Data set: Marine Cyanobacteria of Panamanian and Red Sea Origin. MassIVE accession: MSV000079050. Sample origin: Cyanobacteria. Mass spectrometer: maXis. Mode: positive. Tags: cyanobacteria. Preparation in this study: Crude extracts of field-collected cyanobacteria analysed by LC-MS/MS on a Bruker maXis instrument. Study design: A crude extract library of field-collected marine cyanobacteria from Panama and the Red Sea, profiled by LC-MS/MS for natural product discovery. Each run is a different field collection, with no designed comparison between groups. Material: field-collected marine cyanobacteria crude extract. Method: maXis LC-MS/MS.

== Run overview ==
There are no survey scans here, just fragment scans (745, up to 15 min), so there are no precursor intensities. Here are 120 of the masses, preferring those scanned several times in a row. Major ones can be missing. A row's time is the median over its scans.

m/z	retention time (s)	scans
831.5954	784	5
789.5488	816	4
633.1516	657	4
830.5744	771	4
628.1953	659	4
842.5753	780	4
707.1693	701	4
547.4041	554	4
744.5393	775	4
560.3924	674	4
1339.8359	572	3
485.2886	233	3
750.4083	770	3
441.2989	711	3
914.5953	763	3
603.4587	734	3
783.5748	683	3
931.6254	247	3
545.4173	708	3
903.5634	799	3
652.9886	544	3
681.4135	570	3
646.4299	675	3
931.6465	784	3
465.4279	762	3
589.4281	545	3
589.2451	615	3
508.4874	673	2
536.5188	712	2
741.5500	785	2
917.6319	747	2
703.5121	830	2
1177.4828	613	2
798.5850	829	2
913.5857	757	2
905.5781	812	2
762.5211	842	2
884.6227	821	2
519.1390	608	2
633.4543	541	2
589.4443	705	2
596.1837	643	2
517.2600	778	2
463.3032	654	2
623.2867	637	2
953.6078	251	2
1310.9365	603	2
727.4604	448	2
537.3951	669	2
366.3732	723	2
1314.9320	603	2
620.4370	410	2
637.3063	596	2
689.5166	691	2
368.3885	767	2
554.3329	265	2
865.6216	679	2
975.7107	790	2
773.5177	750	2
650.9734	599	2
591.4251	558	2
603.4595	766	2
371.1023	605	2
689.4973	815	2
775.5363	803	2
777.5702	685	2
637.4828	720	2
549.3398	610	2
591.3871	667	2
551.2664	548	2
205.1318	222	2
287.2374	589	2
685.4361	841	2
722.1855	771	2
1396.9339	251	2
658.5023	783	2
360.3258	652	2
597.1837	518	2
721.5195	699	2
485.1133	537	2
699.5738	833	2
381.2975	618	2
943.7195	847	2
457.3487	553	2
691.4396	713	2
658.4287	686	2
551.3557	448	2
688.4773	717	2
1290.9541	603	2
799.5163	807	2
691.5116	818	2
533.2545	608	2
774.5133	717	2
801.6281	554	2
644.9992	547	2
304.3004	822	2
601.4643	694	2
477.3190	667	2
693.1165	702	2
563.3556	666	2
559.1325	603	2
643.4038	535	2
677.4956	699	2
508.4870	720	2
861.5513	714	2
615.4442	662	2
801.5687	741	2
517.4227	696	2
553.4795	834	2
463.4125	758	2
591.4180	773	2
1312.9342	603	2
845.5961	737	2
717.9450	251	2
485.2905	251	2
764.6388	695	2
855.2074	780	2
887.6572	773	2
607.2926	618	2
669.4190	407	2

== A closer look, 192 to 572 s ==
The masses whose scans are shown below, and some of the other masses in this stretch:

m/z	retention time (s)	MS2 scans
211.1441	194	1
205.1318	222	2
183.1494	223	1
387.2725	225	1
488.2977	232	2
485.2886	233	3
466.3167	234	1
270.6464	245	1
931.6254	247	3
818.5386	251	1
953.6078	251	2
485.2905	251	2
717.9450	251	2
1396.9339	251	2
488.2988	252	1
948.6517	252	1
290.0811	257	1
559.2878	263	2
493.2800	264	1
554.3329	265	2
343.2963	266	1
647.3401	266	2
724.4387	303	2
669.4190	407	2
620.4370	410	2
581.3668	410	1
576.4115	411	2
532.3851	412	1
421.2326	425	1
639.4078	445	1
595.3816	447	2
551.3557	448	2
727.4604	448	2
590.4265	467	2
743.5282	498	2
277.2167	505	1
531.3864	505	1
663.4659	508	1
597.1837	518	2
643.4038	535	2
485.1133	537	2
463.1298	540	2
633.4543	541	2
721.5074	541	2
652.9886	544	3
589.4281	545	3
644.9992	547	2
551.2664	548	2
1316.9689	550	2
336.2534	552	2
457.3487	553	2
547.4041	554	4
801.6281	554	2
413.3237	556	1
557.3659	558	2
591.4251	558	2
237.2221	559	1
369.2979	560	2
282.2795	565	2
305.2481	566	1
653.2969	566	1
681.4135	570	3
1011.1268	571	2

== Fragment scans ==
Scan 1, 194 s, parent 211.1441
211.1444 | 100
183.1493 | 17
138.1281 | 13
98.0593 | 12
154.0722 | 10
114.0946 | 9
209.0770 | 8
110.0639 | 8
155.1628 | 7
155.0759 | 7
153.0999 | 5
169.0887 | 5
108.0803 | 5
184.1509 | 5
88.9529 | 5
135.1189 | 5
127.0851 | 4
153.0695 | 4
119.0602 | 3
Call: [M+H]+ of C11H18N2O2; a weak lead is Cyclo(proline-leucine), CC(C)CC1NC(=O)C2CCCN2C1=O or something close to it.

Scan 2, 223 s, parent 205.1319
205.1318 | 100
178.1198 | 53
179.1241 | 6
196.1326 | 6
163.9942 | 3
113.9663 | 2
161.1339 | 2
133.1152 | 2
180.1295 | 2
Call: Composition C10H18N2NaO+; not identified further. Confidence 0.94.
Annotated peaks: 205.1318 precursor; 178.1198 C9H17NNaO+ (HCN lost)

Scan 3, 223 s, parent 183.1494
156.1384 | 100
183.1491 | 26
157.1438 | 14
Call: Ion C10H19N2O+, likely [M+H]+ of C10H18N2O; structure open. Confidence 0.96.
Chance of each structure for C10H18N2O [M+H]+: 2-methyl-2-(oxolan-2-ylmethylamino)butanenitrile, CCC(C)(C#N)NCC1CCCO1 (0.04); 2-(oxolan-2-ylmethylamino)pentanenitrile, CCCC(C#N)NCC1CCCO1 (0.03); CN(CC1CCCO1)C(C)(C)C#N (0.03); none of these (0.90)
Annotated peaks: 183.1491 precursor; 156.1384 C9H18NO+ (HCN lost)

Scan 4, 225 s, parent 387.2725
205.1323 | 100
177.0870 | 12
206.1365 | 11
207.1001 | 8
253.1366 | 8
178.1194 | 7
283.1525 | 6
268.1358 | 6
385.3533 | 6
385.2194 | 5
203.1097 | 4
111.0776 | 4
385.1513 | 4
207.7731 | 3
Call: Comes out with scan 3, and together they fit one molecule, C10H18N2O, as [M+H]+ there and [2M+Na]+ here. The ion is then C20H36N4NaO2+.
Annotated peaks: 178.1194 C9H17NNaO+

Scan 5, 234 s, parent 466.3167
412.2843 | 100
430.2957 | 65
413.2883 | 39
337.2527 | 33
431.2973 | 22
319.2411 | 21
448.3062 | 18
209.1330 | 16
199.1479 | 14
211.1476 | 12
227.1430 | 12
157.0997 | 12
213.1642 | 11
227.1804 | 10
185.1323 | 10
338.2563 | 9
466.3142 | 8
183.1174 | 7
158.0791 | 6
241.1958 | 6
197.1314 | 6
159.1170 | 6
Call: glycocholic acid, CC(CCC(=O)NCC(=O)O)C1CCC2C3C(O)CC4CC(O)CCC4(C)C3CC(O)C12C; C26H43NO6, [M+H]+. No standard was run. Confidence 0.90. Class: Steroids and steroid derivatives.
Chance of each structure for C26H43NO6 [M+H]+: glycocholic acid, CC(CCC(=O)NCC(=O)O)C1CCC2C3C(O)CC4CC(O)CCC4(C)C3CC(O)C12C (0.90); none of these (0.10)
Annotated peaks: 466.3142 precursor; 448.3062 C26H42NO5+ (H2O lost); 430.2957 C26H40NO4+ (2 H2O lost); 412.2843 C26H38NO3+ (3 H2O lost); 337.2527 C24H33O+; 319.2411 C24H31+; 241.1958 C18H25+; 227.1804 C17H23+; 227.1430 C16H19O+; 213.1642 C16H21+; 211.1476 C16H19+; 209.1330 C16H17+; 199.1479 C15H19+; 197.1314 C15H17+; 185.1323 C14H17+; 183.1174 C14H15+; 159.1170 C12H15+; 157.0997 C12H13+

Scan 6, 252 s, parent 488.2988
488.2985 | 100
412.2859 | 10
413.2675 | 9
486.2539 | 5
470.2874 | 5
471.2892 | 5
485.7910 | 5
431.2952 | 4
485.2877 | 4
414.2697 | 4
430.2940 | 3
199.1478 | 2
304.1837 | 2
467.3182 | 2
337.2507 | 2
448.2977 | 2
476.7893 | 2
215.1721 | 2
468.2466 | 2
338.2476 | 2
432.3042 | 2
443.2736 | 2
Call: [M+Na]+ of C26H43NO6; a weak lead is glycocholic acid, CC(CCC(=O)NCC(=O)O)C1CCC2C3C(O)CC4CC(O)CCC4(C)C3CC(O)C12C or something close to it. Confidence 0.58. Class: Steroids and steroid derivatives.
Annotated peaks: 488.2985 precursor; 470.2874 C26H41NNaO5+ (H2O lost); 443.2736 C25H40NaO5+ (CH3NO lost); 432.3042 C24H43NNaO4+ (C2O2 lost); 413.2675 C24H38NaO4+ (C2H5NO2 lost)

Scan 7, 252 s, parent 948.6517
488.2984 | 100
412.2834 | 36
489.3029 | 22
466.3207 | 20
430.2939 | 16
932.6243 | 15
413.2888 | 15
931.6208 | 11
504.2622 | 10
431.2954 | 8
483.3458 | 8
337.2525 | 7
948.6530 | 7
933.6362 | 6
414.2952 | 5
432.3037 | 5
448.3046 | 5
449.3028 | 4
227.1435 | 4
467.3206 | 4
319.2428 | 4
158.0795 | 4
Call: Elutes with scan 6, and the two masses fit one molecule, C26H43NO6, as [M+Na]+ there and [2M+NH4]+ here. The ion is then C52H90N3O12+.
Annotated peaks: 948.6530 precursor; 932.6243 C51H86N3O12+ (CH4 lost); 931.6208 C52H87N2O12+ (NH3 lost); 319.2428 C24H31+; 227.1435 C16H19O+

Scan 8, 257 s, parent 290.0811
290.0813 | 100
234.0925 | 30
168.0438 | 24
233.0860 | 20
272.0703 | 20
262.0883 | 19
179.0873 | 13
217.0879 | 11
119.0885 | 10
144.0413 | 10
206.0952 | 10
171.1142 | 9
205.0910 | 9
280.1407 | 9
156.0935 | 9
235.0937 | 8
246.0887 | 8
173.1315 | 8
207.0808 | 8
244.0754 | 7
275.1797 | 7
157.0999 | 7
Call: Tentative composition C18H12NO3+. Confidence 0.83.
Chance of each structure for C18H11NO3 [M+H]+: 2-(3-Hydroxyquinolin-2-yl)indene-1,3-dione, O=C1c2ccccc2C(=O)C1c1nc2ccccc2cc1O (0.14); 3-(furan-3-yl)-6-hydroxy-2-pyridin-3-ylinden-1-one, O=C1C(c2cccnc2)=C(c2ccoc2)c2ccc(O)cc21 (0.06); none of these (0.80)
Annotated peaks: 290.0813 precursor; 272.0703 C18H10NO2+ (H2O lost); 262.0883 C17H12NO2+ (CO lost); 246.0887 C17H12NO+ (CO2 lost); 244.0754 C17H10NO+ (CH2O2 lost); 234.0925 C16H12NO+ (C2O2 lost); 207.0808 C15H11O+ (C3HNO2 lost); 206.0952 C15H12N+ (C3O3 lost); 168.0438 C11H6NO+

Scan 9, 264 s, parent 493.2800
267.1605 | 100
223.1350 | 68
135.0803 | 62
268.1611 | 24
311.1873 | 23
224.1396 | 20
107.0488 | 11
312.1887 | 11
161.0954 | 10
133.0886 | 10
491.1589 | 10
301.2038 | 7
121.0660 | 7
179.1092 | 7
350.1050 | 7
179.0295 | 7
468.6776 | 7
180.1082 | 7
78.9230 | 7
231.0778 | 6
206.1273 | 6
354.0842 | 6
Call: Ion C27H41O8+, likely [M+H]+ of C27H40O8; structure open. Confidence 0.92. Class: Benzene and substituted derivatives.
Chance of each structure for C27H40O8 [M+H]+: CC(C)(c1ccc(OCCOCCOCCO)cc1)c1ccc(OCCOCCOCCO)cc1 (0.52); CCC(c1ccc(OCCOCCOCCO)cc1)c1ccc(OCCOCCOCCO)cc1 (0.04); none of these (0.44)
Annotated peaks: 311.1873 C17H27O5+; 301.2038 C16H29O5+; 267.1605 C15H23O4+; 231.0778 C17H11O+; 223.1350 C13H19O3+; 161.0954 C11H13O+; 135.0803 C9H11O+; 121.0660 C8H9O+; 107.0488 C7H7O+

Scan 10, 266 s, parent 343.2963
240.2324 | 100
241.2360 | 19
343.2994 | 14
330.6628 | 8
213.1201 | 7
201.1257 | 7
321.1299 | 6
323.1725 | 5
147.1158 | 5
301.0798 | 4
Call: Tentative composition C19H39N2O3+. Confidence 0.75.
Annotated peaks: 343.2994 precursor; 240.2324 C15H30NO+; 201.1257 C9H17N2O3+; 147.1158 C11H15+

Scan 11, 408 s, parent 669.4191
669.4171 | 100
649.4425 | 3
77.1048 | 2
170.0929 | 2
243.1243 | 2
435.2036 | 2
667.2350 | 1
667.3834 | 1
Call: Composition C34H62NaO11+; not identified further. Another ion of the same compound would help confirm this.

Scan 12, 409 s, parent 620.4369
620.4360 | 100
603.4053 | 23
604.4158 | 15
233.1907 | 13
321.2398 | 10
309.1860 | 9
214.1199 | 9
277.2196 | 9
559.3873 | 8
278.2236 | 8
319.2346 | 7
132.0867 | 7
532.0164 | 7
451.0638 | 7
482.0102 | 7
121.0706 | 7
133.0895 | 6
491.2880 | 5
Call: Tentative composition C32H62NO10+. Confidence 0.51.
Annotated peaks: 620.4360 precursor; 603.4053 C32H59O10+ (NH3 lost); 559.3873 C30H55O9+ (C2H7NO lost); 491.2880 C24H43O10+; 321.2398 C20H33O3+; 309.1860 C21H25O2+; 277.2196 C18H29O2+; 233.1907 C16H25O+

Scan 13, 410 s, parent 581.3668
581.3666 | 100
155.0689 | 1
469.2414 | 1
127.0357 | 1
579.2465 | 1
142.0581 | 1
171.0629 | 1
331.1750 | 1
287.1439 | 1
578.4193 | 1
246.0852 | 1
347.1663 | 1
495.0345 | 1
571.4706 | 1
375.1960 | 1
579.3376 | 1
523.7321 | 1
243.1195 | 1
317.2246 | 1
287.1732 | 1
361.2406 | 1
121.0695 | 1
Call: [M+Na]+ of C30H54O9; best candidate, uncertain: Anapoe-X-114, CC(C)(C)CC(C)(C)c1ccc(OCCOCCOCCOCCOCCOCCOCCOCCO)cc1. Confidence 0.66.
Chance of each structure for C30H54O9 [M+Na]+: Anapoe-X-114, CC(C)(C)CC(C)(C)c1ccc(OCCOCCOCCOCCOCCOCCOCCOCCO)cc1 (0.66); none of these (0.34)
Annotated peaks: 581.3666 precursor; 469.2414 C22H38NaO9+; 375.1960 C16H32NaO8+; 171.0629 C6H12NaO4+; 127.0357 C4H8NaO3+

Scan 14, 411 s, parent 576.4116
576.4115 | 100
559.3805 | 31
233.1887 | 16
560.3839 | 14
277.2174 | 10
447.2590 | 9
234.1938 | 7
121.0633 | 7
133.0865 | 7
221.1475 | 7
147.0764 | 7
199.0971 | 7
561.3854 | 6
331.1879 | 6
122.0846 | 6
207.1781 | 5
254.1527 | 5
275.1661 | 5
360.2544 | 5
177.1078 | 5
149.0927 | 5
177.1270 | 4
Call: Appears at about the same time as scan 13, and the two masses fit one molecule, C30H54O9, as [M+Na]+ there and [M+NH4]+ here. That would make the ion C30H58NO9+.
Annotated peaks: 576.4115 precursor; 559.3805 C30H55O9+ (NH3 lost); 447.2590 C22H39O9+; 277.2174 C18H29O2+; 275.1661 C17H23O3+; 254.1527 C17H20NO+; 233.1887 C16H25O+; 199.0971 C10H15O4+; 177.1270 C12H17O+; 133.0865 C6H13O3+; 121.0633 C8H9O+

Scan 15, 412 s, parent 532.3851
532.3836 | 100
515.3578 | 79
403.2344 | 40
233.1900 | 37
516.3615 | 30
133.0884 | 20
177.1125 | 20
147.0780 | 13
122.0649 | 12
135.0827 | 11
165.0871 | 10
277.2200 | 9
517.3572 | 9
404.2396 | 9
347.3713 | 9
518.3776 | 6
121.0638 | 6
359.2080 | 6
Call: Composition C28H54NO8+; not identified further. Confidence 1.00. Class: Benzene and substituted derivatives.
Annotated peaks: 532.3836 precursor; 515.3578 C28H51O8+ (NH3 lost); 403.2344 C20H35O8+; 359.2080 C18H31O7+; 347.3713 C25H47+; 233.1900 C16H25O+; 121.0638 C8H9O+

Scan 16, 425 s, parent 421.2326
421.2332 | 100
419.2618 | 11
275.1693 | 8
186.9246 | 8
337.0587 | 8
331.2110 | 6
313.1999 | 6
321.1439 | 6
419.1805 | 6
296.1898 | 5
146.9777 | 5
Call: Composition C18H39NaO7P+; not identified further. A better scan would help confirm this.

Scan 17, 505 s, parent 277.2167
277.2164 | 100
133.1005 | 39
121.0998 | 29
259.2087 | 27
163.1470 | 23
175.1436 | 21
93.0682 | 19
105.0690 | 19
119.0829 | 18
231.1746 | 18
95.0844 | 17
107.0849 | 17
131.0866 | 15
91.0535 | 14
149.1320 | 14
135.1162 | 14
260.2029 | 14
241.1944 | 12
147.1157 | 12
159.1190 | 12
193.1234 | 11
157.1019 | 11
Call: Composition C18H29O2+; not identified further. Confidence 1.00.
Annotated peaks: 277.2164 precursor; 259.2087 C18H27O+ (H2O lost); 241.1944 C18H25+ (2 H2O lost); 231.1746 C16H23O+ (C2H6O lost); 193.1234 C12H17O2+ (C6H12 lost); 163.1470 C12H19+; 149.1320 C11H17+; 147.1157 C11H15+; 135.1162 C10H15+; 133.1005 C10H13+; 131.0866 C10H11+; 121.0998 C9H13+; 107.0849 C8H11+; 105.0690 C8H9+; 95.0844 C7H11+; 93.0682 C7H9+; 91.0535 C7H7+

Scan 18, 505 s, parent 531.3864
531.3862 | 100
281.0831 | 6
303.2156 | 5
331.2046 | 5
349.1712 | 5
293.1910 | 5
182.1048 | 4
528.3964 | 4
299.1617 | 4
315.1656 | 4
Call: Tentative composition C27H56NaO8+. Another ion of the same compound would help confirm this.

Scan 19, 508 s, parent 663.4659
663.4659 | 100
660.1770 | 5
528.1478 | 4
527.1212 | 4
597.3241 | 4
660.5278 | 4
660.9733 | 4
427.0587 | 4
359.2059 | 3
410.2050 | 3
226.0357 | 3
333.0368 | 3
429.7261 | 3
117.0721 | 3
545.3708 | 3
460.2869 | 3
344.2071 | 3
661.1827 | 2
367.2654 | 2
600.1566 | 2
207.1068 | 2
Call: Composition C33H68NaO11+; not identified further. Another ion of the same compound would help confirm this.

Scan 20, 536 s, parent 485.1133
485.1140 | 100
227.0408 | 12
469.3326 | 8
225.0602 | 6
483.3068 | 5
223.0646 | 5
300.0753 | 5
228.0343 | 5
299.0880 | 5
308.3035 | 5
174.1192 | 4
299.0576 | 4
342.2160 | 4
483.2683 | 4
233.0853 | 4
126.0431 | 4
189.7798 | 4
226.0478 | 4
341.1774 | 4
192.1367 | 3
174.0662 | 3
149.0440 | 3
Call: Composition C23H21F3N2NaO3S+; not identified further. Another ion of the same compound would help confirm this. Confidence 0.90.
Annotated peaks: 485.1140 precursor; 149.0440 C6H10FOS+

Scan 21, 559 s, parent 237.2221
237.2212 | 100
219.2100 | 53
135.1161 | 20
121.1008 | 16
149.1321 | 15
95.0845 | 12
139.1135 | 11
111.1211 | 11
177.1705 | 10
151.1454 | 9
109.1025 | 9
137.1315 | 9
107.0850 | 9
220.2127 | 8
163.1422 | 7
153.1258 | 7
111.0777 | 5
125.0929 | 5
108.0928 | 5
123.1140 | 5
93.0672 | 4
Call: Composition C16H29O+; not identified further. Confidence 1.00.
Annotated peaks: 237.2212 precursor; 219.2100 C16H27+ (H2O lost); 153.1258 C10H17O+ (C6H12 lost); 149.1321 C11H17+ (C5H12O lost); 139.1135 C9H15O+ (C7H14 lost); 137.1315 C10H17+; 135.1161 C10H15+; 121.1008 C9H13+; 109.1025 C8H13+; 107.0850 C8H11+; 95.0845 C7H11+

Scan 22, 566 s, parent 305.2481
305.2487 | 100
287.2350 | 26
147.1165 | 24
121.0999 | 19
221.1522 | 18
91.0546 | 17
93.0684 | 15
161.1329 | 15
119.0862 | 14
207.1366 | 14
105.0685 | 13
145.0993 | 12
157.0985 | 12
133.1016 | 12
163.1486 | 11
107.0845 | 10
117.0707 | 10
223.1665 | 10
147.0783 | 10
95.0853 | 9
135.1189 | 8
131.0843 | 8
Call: Composition C20H33O2+; not identified further. Confidence 1.00.
Annotated peaks: 305.2487 precursor; 287.2350 C20H31O+ (H2O lost); 221.1522 C14H21O2+ (C6H12 lost); 207.1366 C13H19O2+ (C7H14 lost); 163.1486 C12H19+; 161.1329 C12H17+; 147.1165 C11H15+; 145.0993 C11H13+; 133.1016 C10H13+; 131.0843 C10H11+; 121.0999 C9H13+; 119.0862 C9H11+; 117.0707 C9H9+; 107.0845 C8H11+; 105.0685 C8H9+; 95.0853 C7H11+; 93.0684 C7H9+; 91.0546 C7H7+

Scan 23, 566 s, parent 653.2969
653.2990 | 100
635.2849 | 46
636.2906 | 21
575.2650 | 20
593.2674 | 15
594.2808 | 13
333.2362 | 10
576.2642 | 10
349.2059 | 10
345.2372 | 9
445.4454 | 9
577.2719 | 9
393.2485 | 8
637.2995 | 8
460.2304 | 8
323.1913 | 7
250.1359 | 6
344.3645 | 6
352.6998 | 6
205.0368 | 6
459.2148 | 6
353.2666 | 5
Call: Tentative composition C37H41N4O7+. Confidence 0.59.
Annotated peaks: 653.2990 precursor; 635.2849 C37H39N4O6+ (H2O lost); 593.2674 C36H37N2O6+ (CH4N2O lost); 575.2650 C35H35N4O4+ (C2H6O3 lost); 323.1913 C12H27N4O6+; 250.1359 C16H16N3+

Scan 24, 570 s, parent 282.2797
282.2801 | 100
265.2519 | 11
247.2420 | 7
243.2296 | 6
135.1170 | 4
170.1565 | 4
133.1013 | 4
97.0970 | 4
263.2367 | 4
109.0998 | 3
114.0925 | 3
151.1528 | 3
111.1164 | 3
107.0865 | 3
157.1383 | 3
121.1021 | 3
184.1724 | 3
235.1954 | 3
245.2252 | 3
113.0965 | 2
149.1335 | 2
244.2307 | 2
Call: Composition C18H36NO+; not identified further. Confidence 0.98.
Annotated peaks: 282.2801 precursor; 265.2519 C18H33O+ (NH3 lost); 247.2420 C18H31+ (H2O + NH3 lost); 149.1335 C11H17+; 135.1170 C10H15+; 133.1013 C10H13+; 121.1021 C9H13+; 114.0925 C6H12NO+; 113.0965 C7H13O+; 111.1164 C8H15+; 109.0998 C8H13+; 107.0865 C8H11+

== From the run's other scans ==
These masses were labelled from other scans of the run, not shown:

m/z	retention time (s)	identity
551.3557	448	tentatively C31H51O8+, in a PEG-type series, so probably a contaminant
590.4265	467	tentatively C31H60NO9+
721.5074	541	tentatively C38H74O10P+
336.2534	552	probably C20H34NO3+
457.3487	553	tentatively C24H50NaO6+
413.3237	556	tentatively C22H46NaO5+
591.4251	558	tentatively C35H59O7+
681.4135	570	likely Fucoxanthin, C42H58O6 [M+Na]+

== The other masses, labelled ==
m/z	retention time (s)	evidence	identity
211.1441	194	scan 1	tentatively Cyclo(proline-leucine) or an isomer, C11H18N2O2 [M+H]+
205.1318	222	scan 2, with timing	probably [M+Na]+ of the molecule that gives 183.1494 (C10H18N2O)
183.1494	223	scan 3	probably C10H18N2O [M+H]+
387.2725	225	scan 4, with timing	probably [2M+Na]+ of the molecule that gives 183.1494 (C10H18N2O)
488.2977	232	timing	probably [M+Na]+ of the molecule that gives 466.3167 (glycocholic acid)
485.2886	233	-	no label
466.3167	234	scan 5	glycocholic acid, C26H43NO6 [M+H]+
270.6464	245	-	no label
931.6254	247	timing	probably [2M+H]+ of the molecule that gives 488.2988 (tentatively glycocholic acid or an isomer)
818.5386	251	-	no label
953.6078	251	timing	probably [2M+Na]+ of the molecule that gives 488.2988 (tentatively glycocholic acid or an isomer)
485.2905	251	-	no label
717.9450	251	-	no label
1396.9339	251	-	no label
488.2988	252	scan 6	tentatively glycocholic acid or an isomer, C26H43NO6 [M+Na]+
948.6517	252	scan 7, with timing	probably [2M+NH4]+ of the molecule that gives 488.2988 (tentatively glycocholic acid or an isomer)
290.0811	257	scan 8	tentatively C18H12NO3+
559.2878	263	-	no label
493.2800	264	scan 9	probably C27H40O8 [M+H]+
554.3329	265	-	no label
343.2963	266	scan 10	tentatively C19H39N2O3+
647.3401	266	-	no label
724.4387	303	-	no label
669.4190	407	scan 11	probably C34H62NaO11+
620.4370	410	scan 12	tentatively C32H62NO10+
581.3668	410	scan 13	tentatively Anapoe-X-114, C30H54O9 [M+Na]+, usually a lab contaminant
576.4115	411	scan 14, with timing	probably [M+NH4]+ of the molecule that gives 581.3668 (tentatively Anapoe-X-114), usually a lab contaminant
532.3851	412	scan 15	C28H54NO8+
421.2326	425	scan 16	probably C18H39NaO7P+
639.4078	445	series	probably an ethoxylated polymer, in a series with steps of C2H4O
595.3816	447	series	probably an ethoxylated polymer, in a series with steps of C2H4O
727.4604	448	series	probably an ethoxylated polymer, in a series with steps of C2H4O
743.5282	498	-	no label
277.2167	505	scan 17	C18H29O2+
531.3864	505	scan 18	tentatively C27H56NaO8+
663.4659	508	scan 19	probably C33H68NaO11+
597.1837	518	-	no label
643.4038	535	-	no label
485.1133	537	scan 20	probably C23H21F3N2NaO3S+
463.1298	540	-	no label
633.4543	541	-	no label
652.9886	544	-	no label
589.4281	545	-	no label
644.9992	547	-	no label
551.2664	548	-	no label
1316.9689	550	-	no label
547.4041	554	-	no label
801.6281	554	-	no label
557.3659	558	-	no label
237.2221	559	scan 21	C16H29O+
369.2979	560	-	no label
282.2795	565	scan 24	C18H36NO+
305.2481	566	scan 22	C20H33O2+
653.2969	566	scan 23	tentatively C37H41N4O7+
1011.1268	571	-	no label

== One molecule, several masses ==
- At 223 s, 3 masses probably come from one molecule, C10H18N2O: 183.1494 [M+H]+, 205.1318 [M+Na]+ and 387.2725 [2M+Na]+.
- At 234 s, 2 masses probably come from one molecule, glycocholic acid (C26H43NO6): 466.3167 [M+H]+ and 488.2977 [M+Na]+.
- At 252 s, 4 masses probably come from one molecule, tentatively glycocholic acid or an isomer (C26H43NO6): 488.2988 [M+Na]+, 931.6254 [2M+H]+, 953.6078 [2M+Na]+ and 948.6517 [2M+NH4]+.
- At 410 s, 2 masses probably come from one molecule, tentatively Anapoe-X-114 (C30H54O9), usually a lab contaminant: 581.3668 [M+Na]+ and 576.4115 [M+NH4]+.